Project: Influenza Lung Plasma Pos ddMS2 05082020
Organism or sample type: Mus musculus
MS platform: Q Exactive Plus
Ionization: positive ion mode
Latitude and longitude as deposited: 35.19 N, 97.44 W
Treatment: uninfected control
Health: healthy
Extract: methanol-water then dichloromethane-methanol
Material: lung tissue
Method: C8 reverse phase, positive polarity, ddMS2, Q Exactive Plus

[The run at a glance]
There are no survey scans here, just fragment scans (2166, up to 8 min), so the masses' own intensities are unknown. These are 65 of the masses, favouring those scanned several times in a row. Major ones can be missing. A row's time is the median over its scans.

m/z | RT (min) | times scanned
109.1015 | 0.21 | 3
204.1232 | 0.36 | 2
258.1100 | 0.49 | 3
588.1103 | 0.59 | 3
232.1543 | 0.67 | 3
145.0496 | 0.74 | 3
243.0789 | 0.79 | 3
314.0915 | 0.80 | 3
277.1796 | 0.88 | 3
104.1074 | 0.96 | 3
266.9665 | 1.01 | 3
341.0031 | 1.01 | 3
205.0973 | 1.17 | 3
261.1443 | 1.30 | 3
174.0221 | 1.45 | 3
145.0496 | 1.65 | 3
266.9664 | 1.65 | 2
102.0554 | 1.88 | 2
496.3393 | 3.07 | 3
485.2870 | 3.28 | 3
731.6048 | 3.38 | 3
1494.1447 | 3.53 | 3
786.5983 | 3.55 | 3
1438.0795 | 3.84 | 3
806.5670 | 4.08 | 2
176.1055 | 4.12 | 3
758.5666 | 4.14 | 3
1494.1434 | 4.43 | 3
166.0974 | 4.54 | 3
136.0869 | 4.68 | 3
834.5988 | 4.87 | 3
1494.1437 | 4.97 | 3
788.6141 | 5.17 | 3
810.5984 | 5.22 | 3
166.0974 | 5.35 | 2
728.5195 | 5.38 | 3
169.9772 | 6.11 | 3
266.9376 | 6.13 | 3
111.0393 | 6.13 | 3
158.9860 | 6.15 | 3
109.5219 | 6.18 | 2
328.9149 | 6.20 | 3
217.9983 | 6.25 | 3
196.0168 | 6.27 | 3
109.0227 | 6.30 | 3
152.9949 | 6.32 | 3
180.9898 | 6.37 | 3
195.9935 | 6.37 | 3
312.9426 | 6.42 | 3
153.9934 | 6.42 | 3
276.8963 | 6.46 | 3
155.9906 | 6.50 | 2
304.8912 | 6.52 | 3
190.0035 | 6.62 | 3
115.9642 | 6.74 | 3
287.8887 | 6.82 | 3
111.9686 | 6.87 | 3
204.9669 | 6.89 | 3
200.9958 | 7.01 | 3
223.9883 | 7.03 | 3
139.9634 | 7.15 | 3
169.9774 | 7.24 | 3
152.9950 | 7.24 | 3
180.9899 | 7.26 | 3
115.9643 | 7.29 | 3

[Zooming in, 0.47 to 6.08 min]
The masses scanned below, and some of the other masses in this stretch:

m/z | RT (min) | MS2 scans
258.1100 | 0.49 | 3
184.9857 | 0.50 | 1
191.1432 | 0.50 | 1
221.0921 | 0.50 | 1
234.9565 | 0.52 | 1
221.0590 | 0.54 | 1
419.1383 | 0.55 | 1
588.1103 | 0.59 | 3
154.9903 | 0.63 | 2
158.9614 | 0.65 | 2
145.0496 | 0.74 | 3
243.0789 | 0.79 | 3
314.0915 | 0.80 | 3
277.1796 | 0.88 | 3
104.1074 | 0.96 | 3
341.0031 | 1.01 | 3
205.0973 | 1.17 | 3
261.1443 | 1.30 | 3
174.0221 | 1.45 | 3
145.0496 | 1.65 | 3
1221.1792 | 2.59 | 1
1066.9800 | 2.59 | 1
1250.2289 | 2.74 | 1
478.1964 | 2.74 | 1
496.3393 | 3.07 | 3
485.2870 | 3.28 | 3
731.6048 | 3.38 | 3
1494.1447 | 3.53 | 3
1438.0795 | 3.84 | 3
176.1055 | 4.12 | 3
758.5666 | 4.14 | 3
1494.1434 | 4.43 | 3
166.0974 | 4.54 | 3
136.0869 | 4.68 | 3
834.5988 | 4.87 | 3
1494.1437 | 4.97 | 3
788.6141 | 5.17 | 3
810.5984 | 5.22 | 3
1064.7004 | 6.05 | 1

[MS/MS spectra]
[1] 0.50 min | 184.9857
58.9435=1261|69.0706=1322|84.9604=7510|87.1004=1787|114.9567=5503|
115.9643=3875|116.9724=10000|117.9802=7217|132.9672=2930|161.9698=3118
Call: Reads as inorganic or metal-containing ion. Estimated probability 0.80.

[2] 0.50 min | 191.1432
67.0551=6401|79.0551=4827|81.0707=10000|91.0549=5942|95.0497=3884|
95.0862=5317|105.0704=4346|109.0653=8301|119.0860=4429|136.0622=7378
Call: Best ion formula, uncertain: C13H19O+. The call may need more than this one scan. Estimated probability 0.77.
Peaks:
119.0860 C9H11+ (C4H8O lost)
109.0653 C7H9O+ (C6H10 lost)
105.0704 C8H9+ (C5H10O lost)
95.0862 C7H11+ (C6H8O lost)
95.0497 C6H7O+ (C7H12 lost)
91.0549 C7H7+
81.0707 C6H9+
79.0551 C6H7+
67.0551 C5H7+

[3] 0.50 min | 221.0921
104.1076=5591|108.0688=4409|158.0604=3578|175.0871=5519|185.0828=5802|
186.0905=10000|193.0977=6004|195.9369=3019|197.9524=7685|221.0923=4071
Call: Composition C11H13N2O3+; not identified further. This scan alone may not settle the call. Estimated probability 0.93.
Peaks:
221.0923 C11H13N2O3+ (precursor)
193.0977 C10H13N2O2+ (CO lost)
175.0871 C10H11N2O+ (CH2O2 lost)
158.0604 C10H8NO+ (CH5NO2 lost)
108.0688 C6H8N2+•

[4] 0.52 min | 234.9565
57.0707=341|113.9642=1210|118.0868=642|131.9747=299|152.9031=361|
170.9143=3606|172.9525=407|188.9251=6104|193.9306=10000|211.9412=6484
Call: Reads as inorganic or metal-containing ion. Estimated probability 0.80.

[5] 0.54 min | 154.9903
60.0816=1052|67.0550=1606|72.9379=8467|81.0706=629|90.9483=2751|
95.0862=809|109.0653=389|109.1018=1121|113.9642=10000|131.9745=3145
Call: Reads as inorganic or metal-containing ion. Estimated probability 0.80.

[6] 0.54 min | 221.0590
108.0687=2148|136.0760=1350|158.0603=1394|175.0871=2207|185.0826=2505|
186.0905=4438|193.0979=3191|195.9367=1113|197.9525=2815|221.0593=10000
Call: C10H10ClN4+; most likely C10H9ClN4 as [M+H]+. No structure assigned. This scan alone may not settle the call. Estimated probability 0.74.
Peaks:
221.0593 C10H10ClN4+ (precursor)
186.0905 C10H10N4+•
185.0826 C10H9N4+ (HCl lost)
158.0603 C8H6N4+•
136.0760 C6H8N4+•
108.0687 C6H8N2+•

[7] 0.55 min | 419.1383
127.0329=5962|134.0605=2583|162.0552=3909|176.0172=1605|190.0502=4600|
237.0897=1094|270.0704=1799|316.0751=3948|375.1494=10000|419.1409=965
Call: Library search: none. No confident formula.

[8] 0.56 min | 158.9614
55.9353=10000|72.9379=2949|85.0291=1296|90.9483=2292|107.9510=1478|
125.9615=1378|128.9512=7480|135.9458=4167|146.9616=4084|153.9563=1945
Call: Reads as salt cluster ion. Estimated probability 0.80.

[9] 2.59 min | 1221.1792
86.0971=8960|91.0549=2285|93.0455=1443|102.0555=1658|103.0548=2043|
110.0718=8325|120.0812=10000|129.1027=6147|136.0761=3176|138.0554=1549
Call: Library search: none. No confident formula. Low-mass fragments fit 120.0812 C8H10N+, 110.0718 C5H8N3+, 103.0548 C8H7+, 102.0555 C4H8NO2+, 93.0455 C5H5N2+, 91.0549 C7H7+, 86.0971 C5H12N+.

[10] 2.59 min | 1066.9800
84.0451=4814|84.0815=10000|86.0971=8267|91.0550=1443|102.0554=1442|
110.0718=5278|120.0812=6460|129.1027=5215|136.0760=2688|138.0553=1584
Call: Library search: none. No confident formula. Low-mass fragments fit 120.0812 C8H10N+, 110.0718 C5H8N3+, 102.0554 C4H8NO2+, 91.0550 C7H7+, 86.0971 C5H12N+, 84.0815 C5H10N+, 84.0451 C4H6NO+.

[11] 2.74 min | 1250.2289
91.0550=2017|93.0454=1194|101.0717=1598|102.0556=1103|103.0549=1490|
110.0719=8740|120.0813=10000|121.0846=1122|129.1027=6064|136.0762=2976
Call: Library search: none. No confident formula. Low-mass fragments fit 120.0813 C8H10N+, 110.0719 C5H8N3+, 103.0549 C8H7+, 102.0556 C4H8NO2+, 101.0717 C4H9N2O+, 93.0454 C5H5N2+, 91.0550 C7H7+.

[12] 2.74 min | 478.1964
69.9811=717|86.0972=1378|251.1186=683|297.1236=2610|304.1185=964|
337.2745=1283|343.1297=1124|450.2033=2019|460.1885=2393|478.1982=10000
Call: Best ion formula, uncertain: C26H28N3O6+. Estimated probability 0.79.
Peaks:
478.1982 C26H28N3O6+ (precursor)
460.1885 C26H26N3O5+ (H2O lost)
450.2033 C25H28N3O5+ (CO lost)
343.1297 C18H19N2O5+
304.1185 C16H18NO5+
297.1236 C17H17N2O3+
251.1186 C16H15N2O+
86.0972 C5H12N+

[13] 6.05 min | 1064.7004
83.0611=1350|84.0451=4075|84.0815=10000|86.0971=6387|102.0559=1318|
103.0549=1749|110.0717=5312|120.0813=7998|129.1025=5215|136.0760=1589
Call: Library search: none. No confident formula. Low-mass fragments fit 120.0813 C8H10N+, 110.0717 C5H8N3+, 103.0549 C8H7+, 102.0559 C4H8NO2+, 86.0971 C5H12N+, 84.0815 C5H10N+, 84.0451 C4H6NO+, 83.0611 C4H7N2+.

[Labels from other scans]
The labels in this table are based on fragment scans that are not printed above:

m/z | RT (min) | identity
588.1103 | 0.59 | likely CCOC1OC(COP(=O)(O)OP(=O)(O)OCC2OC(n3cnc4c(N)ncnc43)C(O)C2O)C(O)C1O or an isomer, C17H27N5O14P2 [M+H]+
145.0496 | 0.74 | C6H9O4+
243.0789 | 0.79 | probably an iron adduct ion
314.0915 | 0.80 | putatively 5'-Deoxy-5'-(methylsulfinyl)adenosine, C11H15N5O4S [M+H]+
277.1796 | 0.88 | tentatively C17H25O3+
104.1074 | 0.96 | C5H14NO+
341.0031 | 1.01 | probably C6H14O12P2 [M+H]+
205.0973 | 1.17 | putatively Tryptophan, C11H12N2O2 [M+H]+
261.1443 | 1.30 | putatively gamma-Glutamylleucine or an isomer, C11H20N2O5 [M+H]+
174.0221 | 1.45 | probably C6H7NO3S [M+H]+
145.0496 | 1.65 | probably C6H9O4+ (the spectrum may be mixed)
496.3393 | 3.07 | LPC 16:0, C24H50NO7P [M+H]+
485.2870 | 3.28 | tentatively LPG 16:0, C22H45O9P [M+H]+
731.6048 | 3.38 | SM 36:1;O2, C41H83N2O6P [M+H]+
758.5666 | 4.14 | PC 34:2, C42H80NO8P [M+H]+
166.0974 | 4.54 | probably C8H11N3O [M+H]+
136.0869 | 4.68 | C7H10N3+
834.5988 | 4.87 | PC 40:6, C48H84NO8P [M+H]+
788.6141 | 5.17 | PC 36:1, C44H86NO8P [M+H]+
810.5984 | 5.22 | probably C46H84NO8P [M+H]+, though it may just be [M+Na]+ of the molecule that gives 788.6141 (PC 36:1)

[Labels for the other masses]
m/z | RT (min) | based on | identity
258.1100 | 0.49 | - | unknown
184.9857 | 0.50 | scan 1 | probably an inorganic or metal-containing ion
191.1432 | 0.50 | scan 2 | tentatively C13H19O+
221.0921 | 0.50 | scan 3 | probably C11H13N2O3+
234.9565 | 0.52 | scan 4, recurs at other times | probably an inorganic or metal-containing ion (perhaps background, or a peak's tail)
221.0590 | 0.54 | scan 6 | probably C10H9ClN4 [M+H]+
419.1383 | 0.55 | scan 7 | unknown
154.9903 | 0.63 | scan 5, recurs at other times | probably an inorganic or metal-containing ion (perhaps background, or a peak's tail)
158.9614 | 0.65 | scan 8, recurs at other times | probably a salt cluster ion (perhaps background, or a peak's tail)
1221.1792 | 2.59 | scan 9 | unknown
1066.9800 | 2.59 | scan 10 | unknown
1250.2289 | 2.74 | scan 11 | unknown
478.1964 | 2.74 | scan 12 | tentatively C26H28N3O6+
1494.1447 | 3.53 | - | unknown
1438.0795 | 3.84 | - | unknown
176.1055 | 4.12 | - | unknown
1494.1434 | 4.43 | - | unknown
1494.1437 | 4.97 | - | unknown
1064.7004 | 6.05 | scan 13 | unknown